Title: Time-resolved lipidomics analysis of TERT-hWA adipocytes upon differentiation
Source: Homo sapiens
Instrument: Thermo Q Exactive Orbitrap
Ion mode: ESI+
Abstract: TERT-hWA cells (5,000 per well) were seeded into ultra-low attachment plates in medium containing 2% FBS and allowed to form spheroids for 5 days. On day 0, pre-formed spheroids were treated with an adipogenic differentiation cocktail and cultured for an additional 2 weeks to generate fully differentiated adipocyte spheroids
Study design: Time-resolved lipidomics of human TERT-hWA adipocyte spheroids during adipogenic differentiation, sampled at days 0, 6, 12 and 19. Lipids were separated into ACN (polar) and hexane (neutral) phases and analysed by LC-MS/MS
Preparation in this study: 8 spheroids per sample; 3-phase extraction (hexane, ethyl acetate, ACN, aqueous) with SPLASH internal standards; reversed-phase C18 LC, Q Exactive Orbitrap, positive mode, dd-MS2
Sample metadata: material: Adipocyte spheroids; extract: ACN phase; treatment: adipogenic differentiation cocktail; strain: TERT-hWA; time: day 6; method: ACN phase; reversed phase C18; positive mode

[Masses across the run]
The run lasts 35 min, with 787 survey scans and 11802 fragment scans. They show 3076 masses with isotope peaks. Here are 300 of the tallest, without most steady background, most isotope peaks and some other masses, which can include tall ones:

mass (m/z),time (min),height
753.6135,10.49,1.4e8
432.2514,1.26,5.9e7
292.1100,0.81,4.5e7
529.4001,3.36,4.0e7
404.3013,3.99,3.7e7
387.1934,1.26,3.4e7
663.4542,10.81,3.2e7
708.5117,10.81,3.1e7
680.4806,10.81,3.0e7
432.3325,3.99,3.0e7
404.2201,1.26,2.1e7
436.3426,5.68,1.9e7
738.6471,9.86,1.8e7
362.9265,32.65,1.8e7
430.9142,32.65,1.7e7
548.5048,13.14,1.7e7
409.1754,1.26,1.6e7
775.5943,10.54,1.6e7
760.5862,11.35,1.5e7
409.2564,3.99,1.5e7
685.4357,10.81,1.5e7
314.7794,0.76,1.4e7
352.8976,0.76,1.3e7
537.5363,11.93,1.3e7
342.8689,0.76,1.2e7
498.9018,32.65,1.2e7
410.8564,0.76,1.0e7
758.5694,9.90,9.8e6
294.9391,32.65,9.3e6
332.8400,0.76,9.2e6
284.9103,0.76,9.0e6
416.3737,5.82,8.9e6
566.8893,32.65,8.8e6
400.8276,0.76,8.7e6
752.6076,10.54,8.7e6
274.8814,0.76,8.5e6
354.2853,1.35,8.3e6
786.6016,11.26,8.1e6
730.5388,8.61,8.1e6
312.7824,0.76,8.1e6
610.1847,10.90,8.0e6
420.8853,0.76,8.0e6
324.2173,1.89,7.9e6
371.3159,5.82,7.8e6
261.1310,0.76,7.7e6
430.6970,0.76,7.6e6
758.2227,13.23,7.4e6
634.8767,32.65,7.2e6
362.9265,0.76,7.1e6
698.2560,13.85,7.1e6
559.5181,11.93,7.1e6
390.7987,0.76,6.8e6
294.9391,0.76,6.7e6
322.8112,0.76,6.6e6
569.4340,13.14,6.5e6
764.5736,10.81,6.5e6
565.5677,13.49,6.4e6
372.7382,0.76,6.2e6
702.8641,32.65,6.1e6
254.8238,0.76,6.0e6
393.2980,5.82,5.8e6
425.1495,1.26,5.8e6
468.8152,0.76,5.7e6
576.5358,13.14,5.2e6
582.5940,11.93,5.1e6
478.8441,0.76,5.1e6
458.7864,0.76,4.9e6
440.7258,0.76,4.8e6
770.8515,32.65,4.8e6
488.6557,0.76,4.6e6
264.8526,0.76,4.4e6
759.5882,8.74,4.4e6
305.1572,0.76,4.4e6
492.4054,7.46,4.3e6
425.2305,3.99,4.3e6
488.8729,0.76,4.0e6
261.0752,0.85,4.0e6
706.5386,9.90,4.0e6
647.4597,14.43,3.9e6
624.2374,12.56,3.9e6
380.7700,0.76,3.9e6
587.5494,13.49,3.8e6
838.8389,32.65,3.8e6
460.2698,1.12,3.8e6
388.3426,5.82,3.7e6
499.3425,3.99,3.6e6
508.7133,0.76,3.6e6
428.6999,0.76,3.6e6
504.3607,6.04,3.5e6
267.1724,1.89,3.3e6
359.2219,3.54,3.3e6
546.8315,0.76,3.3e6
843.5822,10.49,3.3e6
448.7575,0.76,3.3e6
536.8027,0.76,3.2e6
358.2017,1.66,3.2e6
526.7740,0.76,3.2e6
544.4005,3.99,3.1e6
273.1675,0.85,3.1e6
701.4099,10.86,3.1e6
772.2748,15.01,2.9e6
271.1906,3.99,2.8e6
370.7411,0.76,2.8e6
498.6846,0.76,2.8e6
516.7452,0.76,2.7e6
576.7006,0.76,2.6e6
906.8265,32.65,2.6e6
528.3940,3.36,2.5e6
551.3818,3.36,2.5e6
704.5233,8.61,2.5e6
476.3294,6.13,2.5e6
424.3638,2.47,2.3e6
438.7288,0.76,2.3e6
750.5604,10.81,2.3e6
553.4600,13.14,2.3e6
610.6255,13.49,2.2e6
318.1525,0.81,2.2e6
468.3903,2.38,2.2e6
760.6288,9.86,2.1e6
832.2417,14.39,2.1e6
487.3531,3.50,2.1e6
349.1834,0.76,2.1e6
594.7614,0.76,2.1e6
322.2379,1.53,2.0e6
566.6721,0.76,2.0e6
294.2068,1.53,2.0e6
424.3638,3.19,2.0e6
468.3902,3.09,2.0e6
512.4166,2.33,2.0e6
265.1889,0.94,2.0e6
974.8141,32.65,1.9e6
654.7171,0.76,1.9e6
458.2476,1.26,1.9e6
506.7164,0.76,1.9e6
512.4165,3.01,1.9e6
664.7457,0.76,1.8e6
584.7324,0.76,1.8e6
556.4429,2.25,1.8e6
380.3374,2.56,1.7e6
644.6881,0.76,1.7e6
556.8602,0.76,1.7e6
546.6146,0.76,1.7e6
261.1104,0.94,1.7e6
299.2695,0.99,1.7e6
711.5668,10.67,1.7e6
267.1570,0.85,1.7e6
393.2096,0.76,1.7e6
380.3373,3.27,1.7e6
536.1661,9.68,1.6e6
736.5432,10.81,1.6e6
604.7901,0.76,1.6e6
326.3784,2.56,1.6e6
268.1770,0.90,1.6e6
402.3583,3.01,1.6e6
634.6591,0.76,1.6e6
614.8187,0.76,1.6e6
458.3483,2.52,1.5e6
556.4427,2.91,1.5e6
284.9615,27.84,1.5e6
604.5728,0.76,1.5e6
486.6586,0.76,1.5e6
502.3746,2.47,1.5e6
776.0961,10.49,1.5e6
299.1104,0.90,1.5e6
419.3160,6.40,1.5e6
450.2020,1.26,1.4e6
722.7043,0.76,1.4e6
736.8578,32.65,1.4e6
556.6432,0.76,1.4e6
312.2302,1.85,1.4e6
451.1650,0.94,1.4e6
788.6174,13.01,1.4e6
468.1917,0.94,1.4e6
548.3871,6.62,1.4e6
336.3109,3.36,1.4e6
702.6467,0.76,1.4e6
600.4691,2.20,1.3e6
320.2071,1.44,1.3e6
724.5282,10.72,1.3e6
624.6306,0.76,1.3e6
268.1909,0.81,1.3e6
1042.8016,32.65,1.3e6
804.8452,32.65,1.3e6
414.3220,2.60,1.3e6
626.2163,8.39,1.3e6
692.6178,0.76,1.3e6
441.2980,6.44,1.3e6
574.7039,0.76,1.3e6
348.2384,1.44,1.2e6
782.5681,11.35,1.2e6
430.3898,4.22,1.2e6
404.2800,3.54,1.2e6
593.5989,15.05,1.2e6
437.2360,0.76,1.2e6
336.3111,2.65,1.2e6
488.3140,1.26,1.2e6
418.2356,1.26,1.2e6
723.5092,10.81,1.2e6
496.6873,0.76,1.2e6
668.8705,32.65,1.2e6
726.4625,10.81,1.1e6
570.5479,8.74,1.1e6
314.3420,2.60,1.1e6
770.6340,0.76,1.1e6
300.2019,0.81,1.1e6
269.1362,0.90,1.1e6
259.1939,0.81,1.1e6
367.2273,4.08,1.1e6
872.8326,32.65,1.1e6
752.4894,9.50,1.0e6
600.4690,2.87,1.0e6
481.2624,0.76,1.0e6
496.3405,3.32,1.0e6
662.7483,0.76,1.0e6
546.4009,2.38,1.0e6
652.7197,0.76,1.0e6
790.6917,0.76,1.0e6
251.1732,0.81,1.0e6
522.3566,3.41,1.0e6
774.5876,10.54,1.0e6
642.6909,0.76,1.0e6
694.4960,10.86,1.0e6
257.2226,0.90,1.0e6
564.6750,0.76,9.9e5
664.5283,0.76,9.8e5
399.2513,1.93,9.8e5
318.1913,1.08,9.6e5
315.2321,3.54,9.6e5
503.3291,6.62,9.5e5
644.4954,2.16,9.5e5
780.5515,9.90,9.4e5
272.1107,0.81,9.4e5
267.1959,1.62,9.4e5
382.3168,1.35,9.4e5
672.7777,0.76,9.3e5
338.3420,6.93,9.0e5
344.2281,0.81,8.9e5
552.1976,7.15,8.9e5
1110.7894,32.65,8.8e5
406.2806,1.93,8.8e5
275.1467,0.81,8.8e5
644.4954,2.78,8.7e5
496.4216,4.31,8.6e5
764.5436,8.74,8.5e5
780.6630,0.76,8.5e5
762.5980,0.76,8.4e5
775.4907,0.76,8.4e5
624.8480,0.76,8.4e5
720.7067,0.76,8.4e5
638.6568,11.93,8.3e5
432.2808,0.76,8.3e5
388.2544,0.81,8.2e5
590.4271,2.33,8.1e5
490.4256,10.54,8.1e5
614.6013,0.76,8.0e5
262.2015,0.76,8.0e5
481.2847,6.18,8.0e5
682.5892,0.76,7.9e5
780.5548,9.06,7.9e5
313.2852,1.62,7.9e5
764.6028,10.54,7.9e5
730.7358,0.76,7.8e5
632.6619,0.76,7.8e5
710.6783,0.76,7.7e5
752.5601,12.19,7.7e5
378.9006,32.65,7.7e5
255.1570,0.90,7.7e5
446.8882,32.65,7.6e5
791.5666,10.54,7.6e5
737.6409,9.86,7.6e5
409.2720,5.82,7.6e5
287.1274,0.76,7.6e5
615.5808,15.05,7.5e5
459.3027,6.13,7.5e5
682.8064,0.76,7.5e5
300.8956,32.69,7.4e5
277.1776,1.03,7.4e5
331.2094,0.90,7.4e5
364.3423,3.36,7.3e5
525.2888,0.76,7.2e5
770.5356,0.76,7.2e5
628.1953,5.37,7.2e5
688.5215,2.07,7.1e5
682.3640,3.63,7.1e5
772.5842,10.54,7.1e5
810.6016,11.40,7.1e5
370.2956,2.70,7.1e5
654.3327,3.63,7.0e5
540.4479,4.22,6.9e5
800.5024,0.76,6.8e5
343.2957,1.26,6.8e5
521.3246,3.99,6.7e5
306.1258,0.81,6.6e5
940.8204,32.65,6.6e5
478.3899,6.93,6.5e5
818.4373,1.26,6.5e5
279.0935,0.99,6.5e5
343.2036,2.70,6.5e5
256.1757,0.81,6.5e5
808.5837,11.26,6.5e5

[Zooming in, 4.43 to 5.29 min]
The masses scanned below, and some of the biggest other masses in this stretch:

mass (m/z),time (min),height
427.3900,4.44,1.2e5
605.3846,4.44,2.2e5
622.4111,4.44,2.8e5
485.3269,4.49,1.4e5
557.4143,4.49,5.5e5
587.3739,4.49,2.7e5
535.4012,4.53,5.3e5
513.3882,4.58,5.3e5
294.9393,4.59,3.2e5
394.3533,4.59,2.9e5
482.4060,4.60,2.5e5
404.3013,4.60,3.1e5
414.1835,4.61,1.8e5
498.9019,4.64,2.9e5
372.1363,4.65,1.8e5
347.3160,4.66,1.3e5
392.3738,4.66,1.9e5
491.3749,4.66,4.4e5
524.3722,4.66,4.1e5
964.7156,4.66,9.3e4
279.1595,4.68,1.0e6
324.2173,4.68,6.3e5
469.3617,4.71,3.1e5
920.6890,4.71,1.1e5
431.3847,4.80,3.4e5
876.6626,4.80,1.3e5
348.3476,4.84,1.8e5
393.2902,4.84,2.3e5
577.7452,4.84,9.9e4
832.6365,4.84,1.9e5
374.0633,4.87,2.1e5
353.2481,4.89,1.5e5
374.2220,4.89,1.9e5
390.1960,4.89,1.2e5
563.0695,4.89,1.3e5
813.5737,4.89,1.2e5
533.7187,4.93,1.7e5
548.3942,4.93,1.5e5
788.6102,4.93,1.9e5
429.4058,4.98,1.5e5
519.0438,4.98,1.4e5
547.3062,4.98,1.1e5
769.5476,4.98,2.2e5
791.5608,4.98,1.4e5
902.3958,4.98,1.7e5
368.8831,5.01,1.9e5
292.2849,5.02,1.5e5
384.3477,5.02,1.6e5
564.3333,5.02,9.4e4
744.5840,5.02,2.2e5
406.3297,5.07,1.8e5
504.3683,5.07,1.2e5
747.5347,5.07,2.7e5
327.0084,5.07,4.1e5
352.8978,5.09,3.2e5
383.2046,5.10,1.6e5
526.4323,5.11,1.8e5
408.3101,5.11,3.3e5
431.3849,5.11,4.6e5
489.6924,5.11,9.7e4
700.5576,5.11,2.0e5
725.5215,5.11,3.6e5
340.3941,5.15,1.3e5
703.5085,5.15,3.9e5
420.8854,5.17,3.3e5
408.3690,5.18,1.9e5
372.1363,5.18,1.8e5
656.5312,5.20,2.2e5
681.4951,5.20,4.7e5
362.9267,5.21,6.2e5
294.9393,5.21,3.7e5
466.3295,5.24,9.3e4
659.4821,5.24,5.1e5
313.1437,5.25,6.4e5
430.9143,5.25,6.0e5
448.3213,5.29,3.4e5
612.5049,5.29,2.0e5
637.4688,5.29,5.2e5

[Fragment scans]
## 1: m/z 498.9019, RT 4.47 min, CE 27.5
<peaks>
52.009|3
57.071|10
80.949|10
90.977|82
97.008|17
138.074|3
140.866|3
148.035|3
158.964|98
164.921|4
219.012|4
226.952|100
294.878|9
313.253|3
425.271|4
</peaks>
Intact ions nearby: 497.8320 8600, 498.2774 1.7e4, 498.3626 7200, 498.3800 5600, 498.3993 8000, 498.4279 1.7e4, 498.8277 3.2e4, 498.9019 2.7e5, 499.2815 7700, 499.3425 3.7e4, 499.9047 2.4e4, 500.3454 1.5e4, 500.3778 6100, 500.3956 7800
Likely salt cluster ion. Estimated probability 0.96.

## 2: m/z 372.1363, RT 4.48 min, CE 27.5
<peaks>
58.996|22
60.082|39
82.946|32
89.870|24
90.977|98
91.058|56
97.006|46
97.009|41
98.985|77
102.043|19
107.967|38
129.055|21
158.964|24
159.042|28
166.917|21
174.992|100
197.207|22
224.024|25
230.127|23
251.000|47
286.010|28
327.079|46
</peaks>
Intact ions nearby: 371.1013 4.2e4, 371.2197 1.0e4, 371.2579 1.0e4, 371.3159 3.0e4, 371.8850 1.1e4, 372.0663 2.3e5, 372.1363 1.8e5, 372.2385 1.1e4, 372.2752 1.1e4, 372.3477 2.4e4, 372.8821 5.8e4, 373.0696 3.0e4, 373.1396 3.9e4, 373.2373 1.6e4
Losses from the precursor: C2H7N to 327.079. Small ions: 129.055 C6H9O3+. No confident formula. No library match. The spectrum may be mixed.

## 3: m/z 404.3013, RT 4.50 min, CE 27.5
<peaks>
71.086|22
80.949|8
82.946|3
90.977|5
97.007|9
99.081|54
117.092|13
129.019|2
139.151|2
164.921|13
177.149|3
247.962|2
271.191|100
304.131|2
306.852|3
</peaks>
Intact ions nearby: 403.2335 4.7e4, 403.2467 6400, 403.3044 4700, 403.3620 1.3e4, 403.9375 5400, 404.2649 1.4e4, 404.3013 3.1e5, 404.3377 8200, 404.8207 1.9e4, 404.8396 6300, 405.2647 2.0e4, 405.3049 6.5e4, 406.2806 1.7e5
[M+NH4]+ of C21H38O6; best candidate, uncertain: Tricaproin (C6:0), CCCCCC(=O)OCC(COC(=O)CCCCC)OC(=O)CCCCC. Estimated probability 0.61.
Structure candidates for C21H38O6 [M+NH4]+, most likely first: 0.61 Tricaproin (C6:0), CCCCCC(=O)OCC(COC(=O)CCCCC)OC(=O)CCCCC; 0.39 not listed
Assigned peaks: 271.191: C15H27O4+; 117.092: C6H13O2+; 99.081: C6H11O+; 71.086: C5H11+

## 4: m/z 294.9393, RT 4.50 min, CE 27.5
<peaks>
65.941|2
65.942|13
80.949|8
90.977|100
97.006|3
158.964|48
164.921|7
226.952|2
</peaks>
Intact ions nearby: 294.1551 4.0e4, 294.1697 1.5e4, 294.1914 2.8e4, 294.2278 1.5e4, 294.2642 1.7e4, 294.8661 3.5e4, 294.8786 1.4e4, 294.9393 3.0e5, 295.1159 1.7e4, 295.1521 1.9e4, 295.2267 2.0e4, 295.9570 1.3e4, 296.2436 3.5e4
Likely salt cluster ion. Estimated probability 0.80.

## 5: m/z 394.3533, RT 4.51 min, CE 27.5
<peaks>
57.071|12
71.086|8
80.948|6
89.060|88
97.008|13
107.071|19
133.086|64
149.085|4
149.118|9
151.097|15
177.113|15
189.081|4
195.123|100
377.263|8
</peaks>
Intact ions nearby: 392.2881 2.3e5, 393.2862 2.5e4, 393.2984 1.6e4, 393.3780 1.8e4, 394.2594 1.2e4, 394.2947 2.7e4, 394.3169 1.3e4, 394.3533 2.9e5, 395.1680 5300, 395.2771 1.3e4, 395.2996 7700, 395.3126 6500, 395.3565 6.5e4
Ion C21H48NO5+, likely [M+NH4]+ of C21H44O5; structure open. Estimated probability 0.97.
Structure candidates for C21H44O5 [M+NH4]+, most likely first: 0.13 2-[2-[2-(2-tridecoxyethoxy)ethoxy]ethoxy]ethanol, CCCCCCCCCCCCCOCCOCCOCCOCCO; 0.06 2-[2-[2-(2-tridecan-7-yloxyethoxy)ethoxy]ethoxy]ethanol, CCCCCCC(CCCCCC)OCCOCCOCCOCCO; 0.04 CCCCCCCCCCCC(C)OCCOCCOCCOCCO (in silico); 0.77 not listed
Assigned peaks: 195.123: C8H19O5+; 151.097: C6H15O4+; 149.118: C7H17O3+; 107.071: C4H11O3+; 71.086: C5H11+; 57.071: C4H9+

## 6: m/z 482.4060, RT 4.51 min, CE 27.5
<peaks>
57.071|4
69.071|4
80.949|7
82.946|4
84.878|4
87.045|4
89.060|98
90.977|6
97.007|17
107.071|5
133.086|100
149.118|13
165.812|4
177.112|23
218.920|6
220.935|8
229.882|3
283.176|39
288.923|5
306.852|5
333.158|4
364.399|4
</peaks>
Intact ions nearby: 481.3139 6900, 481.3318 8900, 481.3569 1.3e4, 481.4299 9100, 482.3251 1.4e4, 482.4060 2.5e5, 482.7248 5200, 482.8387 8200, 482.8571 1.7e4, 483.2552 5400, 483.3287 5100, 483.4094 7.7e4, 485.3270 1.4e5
Ion C25H56NO7+, likely [M+NH4]+ of C25H52O7; structure open. Estimated probability 0.89.
Structure candidates for C25H52O7 [M+NH4]+, most likely first: 0.27 CCCCCCCCCCCCCOCCOCCOCCOCCOCCOCCO; 0.08 CCCCCCCCCCCC(C)OCCOCCOCCOCCOCCOCCO (in silico); 0.65 not listed
Assigned peaks: 283.176: C12H27O7+; 149.118: C7H17O3+; 107.071: C4H11O3+; 87.045: C4H7O2+; 69.071: C5H9+; 57.071: C4H9+

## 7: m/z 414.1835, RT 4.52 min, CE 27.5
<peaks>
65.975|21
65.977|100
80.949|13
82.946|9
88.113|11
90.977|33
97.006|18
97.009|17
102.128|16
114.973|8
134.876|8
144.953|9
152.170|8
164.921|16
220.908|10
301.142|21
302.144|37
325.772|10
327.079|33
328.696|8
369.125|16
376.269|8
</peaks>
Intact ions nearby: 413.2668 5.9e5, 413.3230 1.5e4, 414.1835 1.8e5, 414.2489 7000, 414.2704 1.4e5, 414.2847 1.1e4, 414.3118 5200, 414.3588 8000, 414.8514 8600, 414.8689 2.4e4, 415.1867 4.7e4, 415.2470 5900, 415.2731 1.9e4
Small ions: 102.128 C6H16N+, 88.113 C5H14N+. No confident formula. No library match. The spectrum may be mixed.

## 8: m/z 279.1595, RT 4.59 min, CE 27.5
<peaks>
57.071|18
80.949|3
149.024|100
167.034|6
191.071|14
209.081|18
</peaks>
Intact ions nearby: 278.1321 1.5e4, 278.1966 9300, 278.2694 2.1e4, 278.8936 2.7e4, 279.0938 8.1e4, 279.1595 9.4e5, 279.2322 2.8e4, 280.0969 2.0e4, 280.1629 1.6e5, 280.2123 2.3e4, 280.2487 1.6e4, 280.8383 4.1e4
Ion C16H23O4+, likely [M+H]+ of C16H22O4; structure open. Estimated probability 0.96. Likely class: Benzene and substituted derivatives.
Structure candidates for C16H22O4 [M+H]+, most likely first: 0.06 2-O-pentan-2-yl 1-O-propyl benzene-1,2-dicarboxylate, CCCOC(=O)c1ccccc1C(=O)OC(C)CCC; 0.04 Dibutyl phthalate, CCCCOC(=O)c1ccccc1C(=O)OCCCC; 0.03 Diisobutyl phthalate, CC(C)COC(=O)c1ccccc1C(=O)OCC(C)C; 0.87 not listed
Assigned peaks: 209.081: C11H13O4+ loss of C5H10; 191.071: C11H11O3+ loss of C5H12O; 167.034: C8H7O4+; 149.024: C8H5O3+; 57.071: C4H9+

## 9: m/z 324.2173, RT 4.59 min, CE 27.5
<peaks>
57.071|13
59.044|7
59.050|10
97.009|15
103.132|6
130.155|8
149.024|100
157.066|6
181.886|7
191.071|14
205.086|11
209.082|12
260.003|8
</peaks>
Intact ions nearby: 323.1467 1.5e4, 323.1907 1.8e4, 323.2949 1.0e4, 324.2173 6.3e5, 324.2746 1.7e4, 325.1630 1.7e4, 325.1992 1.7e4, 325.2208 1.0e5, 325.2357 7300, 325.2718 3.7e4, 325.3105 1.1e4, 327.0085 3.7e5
Ion C18H30NO4+, likely [M+NH4]+ of C18H26O4; structure open. Estimated probability 0.91.
Assigned peaks: 209.082: C11H13O4+; 157.066: C11H9O+; 149.024: C8H5O3+; 59.050: C3H7O+; 57.071: C4H9+

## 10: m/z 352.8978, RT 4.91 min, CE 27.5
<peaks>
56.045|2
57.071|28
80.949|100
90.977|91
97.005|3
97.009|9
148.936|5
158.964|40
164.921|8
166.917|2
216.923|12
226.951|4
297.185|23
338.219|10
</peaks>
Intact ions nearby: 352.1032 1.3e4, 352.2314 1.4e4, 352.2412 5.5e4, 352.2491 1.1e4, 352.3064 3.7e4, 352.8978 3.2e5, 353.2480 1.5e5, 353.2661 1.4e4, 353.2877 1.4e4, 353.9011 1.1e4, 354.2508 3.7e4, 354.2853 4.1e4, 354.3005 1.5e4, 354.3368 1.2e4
Likely inorganic or metal-containing ion. Estimated probability 0.80.

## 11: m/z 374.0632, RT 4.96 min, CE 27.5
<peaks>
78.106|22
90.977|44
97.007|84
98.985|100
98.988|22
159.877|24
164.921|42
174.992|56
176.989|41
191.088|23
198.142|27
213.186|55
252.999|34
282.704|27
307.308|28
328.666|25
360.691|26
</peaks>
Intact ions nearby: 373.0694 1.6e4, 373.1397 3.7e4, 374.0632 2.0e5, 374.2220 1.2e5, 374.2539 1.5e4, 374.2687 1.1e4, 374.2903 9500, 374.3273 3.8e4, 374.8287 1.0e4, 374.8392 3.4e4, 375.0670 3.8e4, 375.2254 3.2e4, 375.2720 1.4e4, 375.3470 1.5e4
Likely inorganic or metal-containing ion. A better scan would help confirm this. Estimated probability 0.78.

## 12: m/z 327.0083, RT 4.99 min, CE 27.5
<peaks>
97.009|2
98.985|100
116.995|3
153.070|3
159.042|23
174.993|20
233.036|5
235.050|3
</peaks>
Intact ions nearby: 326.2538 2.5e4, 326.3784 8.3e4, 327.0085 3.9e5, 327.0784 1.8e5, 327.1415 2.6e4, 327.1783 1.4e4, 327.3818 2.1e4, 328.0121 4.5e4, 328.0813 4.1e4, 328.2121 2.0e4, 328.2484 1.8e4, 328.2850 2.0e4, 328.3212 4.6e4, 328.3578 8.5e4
Best ion formula, uncertain: C9H19Cl3O4P+.

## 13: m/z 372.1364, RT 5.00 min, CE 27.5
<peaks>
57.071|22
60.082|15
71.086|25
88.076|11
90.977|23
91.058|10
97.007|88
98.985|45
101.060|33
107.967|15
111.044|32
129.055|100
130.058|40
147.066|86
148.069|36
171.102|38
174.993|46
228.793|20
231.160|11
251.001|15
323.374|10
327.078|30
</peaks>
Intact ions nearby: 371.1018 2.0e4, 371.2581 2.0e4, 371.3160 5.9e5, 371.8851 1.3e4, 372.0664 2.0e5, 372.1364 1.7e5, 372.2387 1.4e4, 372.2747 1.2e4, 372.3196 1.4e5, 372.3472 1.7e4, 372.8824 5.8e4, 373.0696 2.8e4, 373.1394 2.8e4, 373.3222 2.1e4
Small ions: 171.102 C9H15O3+, 147.066 C6H11O4+, 129.055 C6H9O3+, 111.044 C6H7O2+, 101.060 C5H9O2+. No confident formula. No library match. The spectrum may be mixed.

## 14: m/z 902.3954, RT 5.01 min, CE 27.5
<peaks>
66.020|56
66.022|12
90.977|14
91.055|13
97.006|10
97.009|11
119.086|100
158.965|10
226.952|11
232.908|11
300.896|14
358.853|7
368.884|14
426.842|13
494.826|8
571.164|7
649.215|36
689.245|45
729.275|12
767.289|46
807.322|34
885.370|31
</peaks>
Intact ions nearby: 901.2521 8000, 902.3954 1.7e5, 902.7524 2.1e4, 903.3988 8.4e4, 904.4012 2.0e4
Best ion formula, uncertain: C53H62NO8P2+. Estimated probability 0.58.
Structure candidates for C53H58O8P2 [M+NH4]+, most likely first: 0.46 CC(C)(c1ccccc1)c1ccc(OP2(=O)OCC3(CO2)COP(=O)(Oc2ccc(C(C)(C)c4ccccc4)cc2C(C)(C)c2ccccc2)OC3)c(C(C)(C)c2ccccc2)c1; 0.54 not listed
Assigned peaks: 885.370: C53H59O8P2+ loss of NH3; 807.322: C47H53O8P2+ loss of C6H9N; 729.275: C41H47O8P2+; 689.245: C38H43O8P2+; 649.215: C42H34O5P+; 226.952: C4H5O7P2+; 119.086: C9H11+; 97.006: CH6O3P+; 91.055: C7H7+

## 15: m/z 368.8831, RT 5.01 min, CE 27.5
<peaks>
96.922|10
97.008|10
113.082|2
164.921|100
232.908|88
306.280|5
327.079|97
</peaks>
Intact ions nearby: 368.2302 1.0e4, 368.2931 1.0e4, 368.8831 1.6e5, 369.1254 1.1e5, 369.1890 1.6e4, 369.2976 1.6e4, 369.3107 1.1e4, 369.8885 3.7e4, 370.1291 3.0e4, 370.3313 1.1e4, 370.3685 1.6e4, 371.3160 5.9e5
Likely inorganic or metal-containing ion. Estimated probability 0.80. The spectrum may be mixed.

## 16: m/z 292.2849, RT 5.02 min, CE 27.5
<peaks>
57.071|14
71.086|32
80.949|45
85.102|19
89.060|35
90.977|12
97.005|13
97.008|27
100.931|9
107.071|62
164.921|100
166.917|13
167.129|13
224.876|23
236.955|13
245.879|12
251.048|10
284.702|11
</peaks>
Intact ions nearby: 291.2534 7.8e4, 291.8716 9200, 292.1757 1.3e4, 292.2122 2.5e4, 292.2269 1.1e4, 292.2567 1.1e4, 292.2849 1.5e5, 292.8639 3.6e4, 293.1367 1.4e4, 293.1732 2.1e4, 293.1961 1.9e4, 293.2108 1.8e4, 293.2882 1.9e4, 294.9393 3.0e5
Best ion formula, uncertain: C16H38NO3+. The call may need more than this one scan. Much of the strong signal is not assigned to this ion.

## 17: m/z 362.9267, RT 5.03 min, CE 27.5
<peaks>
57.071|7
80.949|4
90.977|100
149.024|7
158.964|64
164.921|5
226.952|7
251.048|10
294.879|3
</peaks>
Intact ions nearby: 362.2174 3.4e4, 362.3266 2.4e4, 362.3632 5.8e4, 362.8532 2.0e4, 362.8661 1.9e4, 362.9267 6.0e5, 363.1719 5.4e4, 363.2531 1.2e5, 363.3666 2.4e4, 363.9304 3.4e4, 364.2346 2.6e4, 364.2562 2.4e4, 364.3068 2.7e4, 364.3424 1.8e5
Likely salt cluster ion. Estimated probability 0.94.

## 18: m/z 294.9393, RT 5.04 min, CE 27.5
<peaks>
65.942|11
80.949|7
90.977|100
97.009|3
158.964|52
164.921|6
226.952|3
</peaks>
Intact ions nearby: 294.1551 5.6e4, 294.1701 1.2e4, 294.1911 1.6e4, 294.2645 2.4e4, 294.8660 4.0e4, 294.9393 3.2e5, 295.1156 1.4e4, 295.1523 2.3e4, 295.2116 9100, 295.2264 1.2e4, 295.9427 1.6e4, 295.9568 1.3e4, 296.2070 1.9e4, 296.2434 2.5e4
Likely salt cluster ion. Estimated probability 0.80.

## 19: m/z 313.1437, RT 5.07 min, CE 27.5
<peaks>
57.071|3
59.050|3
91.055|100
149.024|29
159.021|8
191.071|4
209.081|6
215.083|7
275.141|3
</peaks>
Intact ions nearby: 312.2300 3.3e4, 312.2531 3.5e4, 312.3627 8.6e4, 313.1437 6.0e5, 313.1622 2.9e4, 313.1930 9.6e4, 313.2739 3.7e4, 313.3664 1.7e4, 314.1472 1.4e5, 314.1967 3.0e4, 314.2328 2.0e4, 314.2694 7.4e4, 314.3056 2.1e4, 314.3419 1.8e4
[M+H]+ of C19H20O4; probably Benzyl butyl phthalate, CCCCOC(=O)c1ccccc1C(=O)OCc1ccccc1 or a near isomer. Estimated probability 0.83.
Assigned peaks: 209.081: C11H13O4+; 191.071: C11H11O3+; 149.024: C8H5O3+; 91.055: C7H7+

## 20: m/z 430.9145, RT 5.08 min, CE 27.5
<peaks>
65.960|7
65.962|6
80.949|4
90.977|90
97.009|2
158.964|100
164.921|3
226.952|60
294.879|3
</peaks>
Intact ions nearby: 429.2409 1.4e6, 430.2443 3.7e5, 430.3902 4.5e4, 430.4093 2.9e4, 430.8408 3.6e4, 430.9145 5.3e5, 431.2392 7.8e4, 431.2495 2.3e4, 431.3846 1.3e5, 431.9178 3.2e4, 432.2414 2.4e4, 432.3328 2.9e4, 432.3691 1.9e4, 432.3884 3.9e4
Likely salt cluster ion. Estimated probability 0.84.

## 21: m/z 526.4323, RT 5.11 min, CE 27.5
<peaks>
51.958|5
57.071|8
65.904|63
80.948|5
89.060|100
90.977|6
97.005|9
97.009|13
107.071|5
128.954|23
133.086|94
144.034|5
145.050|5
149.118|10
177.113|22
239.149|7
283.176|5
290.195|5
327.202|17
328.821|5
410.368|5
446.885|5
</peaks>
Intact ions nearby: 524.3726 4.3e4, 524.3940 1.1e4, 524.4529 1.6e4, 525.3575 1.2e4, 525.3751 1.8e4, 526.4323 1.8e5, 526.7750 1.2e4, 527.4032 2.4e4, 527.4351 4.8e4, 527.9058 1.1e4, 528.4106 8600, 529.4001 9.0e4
Ion C27H60NO8+, likely [M+NH4]+ of C27H56O8; structure open. Estimated probability 0.88. Likely class: Organooxygen compounds.
Structure candidates for C27H56O8 [M+NH4]+, most likely first: 0.27 CCCCCCCCCCCCCOCCOCCOCCOCCOCCOCCOCCO; 0.07 CC(C)CCCCCCCCCCOCCOCCOCCOCCOCCOCCOCCO; 0.04 CCCCCCCCCCCC(C)OCCOCCOCCOCCOCCOCCOCCO (in silico); 0.62 not listed
Assigned peaks: 327.202: C14H31O8+; 283.176: C12H27O7+; 239.149: C10H23O6+; 149.118: C7H17O3+; 145.050: C6H9O4+; 107.071: C4H11O3+; 57.071: C4H9+

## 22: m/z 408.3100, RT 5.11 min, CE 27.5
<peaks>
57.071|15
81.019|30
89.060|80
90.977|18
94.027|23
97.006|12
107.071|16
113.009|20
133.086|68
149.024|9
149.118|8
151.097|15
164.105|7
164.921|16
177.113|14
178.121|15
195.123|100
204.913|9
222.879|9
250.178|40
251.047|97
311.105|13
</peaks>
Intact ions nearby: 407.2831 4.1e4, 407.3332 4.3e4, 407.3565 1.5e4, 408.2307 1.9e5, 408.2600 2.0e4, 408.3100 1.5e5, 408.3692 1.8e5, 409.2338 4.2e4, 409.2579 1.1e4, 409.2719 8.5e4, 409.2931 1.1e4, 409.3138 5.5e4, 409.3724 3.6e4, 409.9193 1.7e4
Small ions: 151.097 C6H15O4+, 149.118 C7H17O3+, 133.086 C6H13O3+, 107.071 C4H11O3+, 89.060 C4H9O2+. No confident formula. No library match. The spectrum may be mixed.

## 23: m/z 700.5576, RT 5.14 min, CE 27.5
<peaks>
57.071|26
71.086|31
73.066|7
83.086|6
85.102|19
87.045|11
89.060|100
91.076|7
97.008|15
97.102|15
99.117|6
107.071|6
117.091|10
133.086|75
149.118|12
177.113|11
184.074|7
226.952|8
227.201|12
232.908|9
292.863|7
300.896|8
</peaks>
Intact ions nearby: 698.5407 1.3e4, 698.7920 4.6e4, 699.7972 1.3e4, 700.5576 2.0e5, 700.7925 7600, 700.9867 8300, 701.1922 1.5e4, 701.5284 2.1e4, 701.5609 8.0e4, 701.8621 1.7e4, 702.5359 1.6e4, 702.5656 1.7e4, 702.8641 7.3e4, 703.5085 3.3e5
Tentatively CCCCCCCCCCCCCCCCOCCOCCOCCOCCOCCOCCOCCOCCOCCOCCO or a related isomer (C36H74O11, [M+NH4]+). Estimated probability 0.52. Likely class: Organooxygen compounds.
Structure candidates for C36H74O11 [M+NH4]+, most likely first: 0.40 CCCCCCCCCCCCCCCCOCCOCCOCCOCCOCCOCCOCCOCCOCCOCCO; 0.60 not listed
Assigned peaks: 227.201: C14H27O2+; 177.113: C8H17O4+; 149.118: C7H17O3+; 133.086: C6H13O3+; 117.091: C6H13O2+; 107.071: C4H11O3+; 99.117: C7H15+; 97.102: C7H13+; 91.076: C4H11O2+; 89.060: C4H9O2+; 87.045: C4H7O2+; 85.102: C6H13+; 83.086: C6H11+; 73.066: C4H9O+; 71.086: C5H11+; 57.071: C4H9+

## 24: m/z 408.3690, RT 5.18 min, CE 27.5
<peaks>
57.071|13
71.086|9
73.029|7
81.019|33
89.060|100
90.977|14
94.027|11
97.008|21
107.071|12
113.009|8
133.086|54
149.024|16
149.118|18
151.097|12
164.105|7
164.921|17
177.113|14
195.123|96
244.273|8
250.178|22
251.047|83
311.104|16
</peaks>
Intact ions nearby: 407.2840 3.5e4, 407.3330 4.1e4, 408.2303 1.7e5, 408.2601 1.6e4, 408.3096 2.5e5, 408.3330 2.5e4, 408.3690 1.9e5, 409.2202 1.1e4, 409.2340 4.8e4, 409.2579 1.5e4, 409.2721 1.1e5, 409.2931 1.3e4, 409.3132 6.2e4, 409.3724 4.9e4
Best ion formula, uncertain: C22H50NO5+. Estimated probability 0.64. The spectrum may be mixed.
Structure candidates for C22H46O5 [M+NH4]+, most likely first: 0.39 2-[2-[2-(2-tetradecoxyethoxy)ethoxy]ethoxy]ethanol, CCCCCCCCCCCCCCOCCOCCOCCOCCO; 0.03 CCCCCCCCCCCCC(C)OCCOCCOCCOCCO (in silico); 0.58 not listed
Assigned peaks: 195.123: C8H19O5+; 151.097: C6H15O4+; 149.118: C7H17O3+; 107.071: C4H11O3+; 73.029: C3H5O2+; 71.086: C5H11+; 57.071: C4H9+

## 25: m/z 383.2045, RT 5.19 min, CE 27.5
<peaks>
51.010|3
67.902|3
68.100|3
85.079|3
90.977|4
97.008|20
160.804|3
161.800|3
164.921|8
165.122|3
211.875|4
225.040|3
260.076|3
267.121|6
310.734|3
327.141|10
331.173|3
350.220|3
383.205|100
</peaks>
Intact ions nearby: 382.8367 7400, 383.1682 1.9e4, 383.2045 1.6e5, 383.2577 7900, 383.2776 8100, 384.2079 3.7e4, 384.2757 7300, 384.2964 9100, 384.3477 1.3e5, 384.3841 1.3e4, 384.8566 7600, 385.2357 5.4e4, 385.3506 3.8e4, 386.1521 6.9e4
Composition C18H32NaO7+; not identified further. A better scan would help confirm this.

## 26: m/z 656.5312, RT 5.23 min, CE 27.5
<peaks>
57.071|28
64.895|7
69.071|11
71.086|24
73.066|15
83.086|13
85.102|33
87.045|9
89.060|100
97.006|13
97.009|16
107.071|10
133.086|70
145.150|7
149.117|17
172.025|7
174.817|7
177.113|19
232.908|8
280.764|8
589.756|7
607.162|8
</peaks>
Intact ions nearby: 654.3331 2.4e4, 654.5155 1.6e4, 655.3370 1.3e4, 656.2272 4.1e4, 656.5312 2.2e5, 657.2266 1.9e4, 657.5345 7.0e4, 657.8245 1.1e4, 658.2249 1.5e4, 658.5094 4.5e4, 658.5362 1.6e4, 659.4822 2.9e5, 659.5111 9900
Tentatively CCCCCCCCCCCCCCCCOCCOCCOCCOCCOCCOCCOCCOCCOCCO or a related isomer (C34H70O10, [M+NH4]+). Estimated probability 0.68. Likely class: Organooxygen compounds.
Assigned peaks: 172.025: C6H6NO5+; 149.117: C7H17O3+; 107.071: C4H11O3+; 87.045: C4H7O2+; 85.102: C6H13+; 83.086: C6H11+; 73.066: C4H9O+; 71.086: C5H11+; 69.071: C5H9+; 57.071: C4H9+

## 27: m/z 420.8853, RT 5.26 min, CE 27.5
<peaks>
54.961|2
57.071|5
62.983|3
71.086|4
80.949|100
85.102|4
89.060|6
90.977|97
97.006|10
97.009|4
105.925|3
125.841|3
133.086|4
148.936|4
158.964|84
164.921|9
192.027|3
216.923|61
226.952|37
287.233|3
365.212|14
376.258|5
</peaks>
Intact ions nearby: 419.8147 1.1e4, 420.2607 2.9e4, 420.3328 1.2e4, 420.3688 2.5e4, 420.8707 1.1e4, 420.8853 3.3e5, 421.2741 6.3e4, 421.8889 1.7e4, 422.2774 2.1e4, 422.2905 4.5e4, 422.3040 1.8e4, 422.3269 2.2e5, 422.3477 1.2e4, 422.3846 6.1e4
Likely inorganic or metal-containing ion. Estimated probability 0.80.

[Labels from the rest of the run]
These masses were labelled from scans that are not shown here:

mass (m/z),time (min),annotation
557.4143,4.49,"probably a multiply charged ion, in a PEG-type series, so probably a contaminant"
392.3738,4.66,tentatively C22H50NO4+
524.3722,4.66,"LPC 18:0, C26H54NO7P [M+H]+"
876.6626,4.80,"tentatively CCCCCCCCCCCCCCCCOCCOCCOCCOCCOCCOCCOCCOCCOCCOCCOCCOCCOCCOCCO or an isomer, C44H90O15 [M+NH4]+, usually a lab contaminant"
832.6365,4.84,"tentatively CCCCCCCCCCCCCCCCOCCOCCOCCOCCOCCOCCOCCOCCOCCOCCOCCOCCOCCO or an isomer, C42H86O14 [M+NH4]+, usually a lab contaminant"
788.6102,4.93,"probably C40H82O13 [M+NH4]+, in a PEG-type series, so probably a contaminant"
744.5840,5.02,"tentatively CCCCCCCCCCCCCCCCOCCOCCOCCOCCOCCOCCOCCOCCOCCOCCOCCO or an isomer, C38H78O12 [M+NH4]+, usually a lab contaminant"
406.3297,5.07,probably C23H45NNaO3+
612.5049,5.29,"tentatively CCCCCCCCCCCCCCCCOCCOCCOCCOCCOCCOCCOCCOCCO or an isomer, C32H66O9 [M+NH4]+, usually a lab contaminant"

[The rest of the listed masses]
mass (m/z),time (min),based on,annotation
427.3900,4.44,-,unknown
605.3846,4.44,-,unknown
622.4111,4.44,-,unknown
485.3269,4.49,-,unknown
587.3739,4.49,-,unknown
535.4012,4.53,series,"likely an ethoxylated polymer, one of a series 44.026 Da apart in neutral mass"
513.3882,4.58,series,"likely an ethoxylated polymer, one of a series 44.026 Da apart in neutral mass"
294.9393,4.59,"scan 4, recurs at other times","probably a salt cluster ion (perhaps background, or a peak's tail)"
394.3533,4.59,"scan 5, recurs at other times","probably C21H44O5 [M+NH4]+ (perhaps background, or a peak's tail)"
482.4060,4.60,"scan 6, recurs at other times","probably C25H52O7 [M+NH4]+ (perhaps background, or a peak's tail)"
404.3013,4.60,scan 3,"tentatively Tricaproin (C6:0), C21H38O6 [M+NH4]+, often an added standard"
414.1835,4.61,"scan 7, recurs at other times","unknown (perhaps background, or a peak's tail)"
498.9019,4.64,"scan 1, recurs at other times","probably a salt cluster ion (perhaps background, or a peak's tail)"
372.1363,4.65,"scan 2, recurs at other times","unknown (perhaps background, or a peak's tail)"
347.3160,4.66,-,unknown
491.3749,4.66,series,"likely an ethoxylated polymer, one of a series 44.026 Da apart in neutral mass"
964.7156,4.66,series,"likely an ethoxylated polymer, one of a series 44.026 Da apart in neutral mass"
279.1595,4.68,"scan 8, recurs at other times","probably C16H22O4 [M+H]+ (perhaps background, or a peak's tail)"
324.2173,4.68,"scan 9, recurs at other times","probably C18H26O4 [M+NH4]+ (perhaps background, or a peak's tail)"
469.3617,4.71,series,"likely an ethoxylated polymer, one of a series 44.026 Da apart in neutral mass"
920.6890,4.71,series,"likely an ethoxylated polymer, one of a series 44.026 Da apart in neutral mass"
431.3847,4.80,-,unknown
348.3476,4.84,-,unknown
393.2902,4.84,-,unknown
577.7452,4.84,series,"likely an ethoxylated polymer, one of a series 44.026 Da apart in neutral mass"
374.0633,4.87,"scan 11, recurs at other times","probably an inorganic or metal-containing ion (perhaps background, or a peak's tail)"
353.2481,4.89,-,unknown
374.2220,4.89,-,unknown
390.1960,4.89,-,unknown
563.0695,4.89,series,"likely an ethoxylated polymer, one of a series 44.026 Da apart in neutral mass"
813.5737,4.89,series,"likely an ethoxylated polymer, one of a series 44.026 Da apart in neutral mass"
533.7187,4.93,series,"likely an ethoxylated polymer, one of a series 44.026 Da apart in neutral mass"
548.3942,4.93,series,"likely an ethoxylated polymer, one of a series 44.026 Da apart in neutral mass"
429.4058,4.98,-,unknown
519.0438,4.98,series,"likely an ethoxylated polymer, one of a series 44.026 Da apart in neutral mass"
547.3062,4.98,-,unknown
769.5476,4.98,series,"likely an ethoxylated polymer, one of a series 44.026 Da apart in neutral mass"
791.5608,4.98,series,"likely an ethoxylated polymer, one of a series 44.026 Da apart in neutral mass"
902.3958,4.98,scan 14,tentatively C53H62NO8P2+
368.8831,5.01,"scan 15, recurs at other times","probably an inorganic or metal-containing ion (perhaps background, or a peak's tail)"
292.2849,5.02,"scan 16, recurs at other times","tentatively C16H38NO3+ (the spectrum may be mixed) (perhaps background, or a peak's tail)"
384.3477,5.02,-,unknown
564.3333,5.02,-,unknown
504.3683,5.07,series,"likely an ethoxylated polymer, one of a series 44.026 Da apart in neutral mass"
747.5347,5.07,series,"likely an ethoxylated polymer, one of a series 44.026 Da apart in neutral mass"
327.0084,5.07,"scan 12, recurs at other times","tentatively C9H19Cl3O4P+ (perhaps background, or a peak's tail)"
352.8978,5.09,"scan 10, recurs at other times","probably an inorganic or metal-containing ion (perhaps background, or a peak's tail)"
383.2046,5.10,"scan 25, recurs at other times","probably C18H32NaO7+ (perhaps background, or a peak's tail)"
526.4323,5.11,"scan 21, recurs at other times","probably C27H56O8 [M+NH4]+ (perhaps background, or a peak's tail)"
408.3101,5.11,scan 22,unknown
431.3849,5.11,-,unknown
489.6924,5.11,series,"likely an ethoxylated polymer, one of a series 44.026 Da apart in neutral mass"
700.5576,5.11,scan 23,"tentatively CCCCCCCCCCCCCCCCOCCOCCOCCOCCOCCOCCOCCOCCOCCOCCO or an isomer, C36H74O11 [M+NH4]+, usually a lab contaminant"
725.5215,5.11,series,"likely an ethoxylated polymer, one of a series 44.026 Da apart in neutral mass"
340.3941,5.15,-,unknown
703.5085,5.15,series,"likely an ethoxylated polymer, one of a series 44.026 Da apart in neutral mass"
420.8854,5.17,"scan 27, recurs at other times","probably an inorganic or metal-containing ion (perhaps background, or a peak's tail)"
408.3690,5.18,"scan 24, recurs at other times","tentatively C22H50NO5+ (the spectrum may be mixed) (perhaps background, or a peak's tail)"
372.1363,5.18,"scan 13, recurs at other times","unknown (perhaps background, or a peak's tail)"
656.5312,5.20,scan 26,"tentatively CCCCCCCCCCCCCCCCOCCOCCOCCOCCOCCOCCOCCOCCOCCO or an isomer, C34H70O10 [M+NH4]+, usually a lab contaminant"
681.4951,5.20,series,"likely an ethoxylated polymer, one of a series 44.026 Da apart in neutral mass"
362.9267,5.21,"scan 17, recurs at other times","probably a salt cluster ion (perhaps background, or a peak's tail)"
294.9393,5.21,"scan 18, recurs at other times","probably a salt cluster ion (perhaps background, or a peak's tail)"
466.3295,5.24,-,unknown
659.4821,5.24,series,"likely an ethoxylated polymer, one of a series 44.026 Da apart in neutral mass"
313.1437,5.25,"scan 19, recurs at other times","likely Benzyl butyl phthalate or an isomer, C19H20O4 [M+H]+, usually a lab contaminant (perhaps background, or a peak's tail)"
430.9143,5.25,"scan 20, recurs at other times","probably a salt cluster ion (perhaps background, or a peak's tail)"
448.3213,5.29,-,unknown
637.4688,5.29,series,"likely an ethoxylated polymer, one of a series 44.026 Da apart in neutral mass"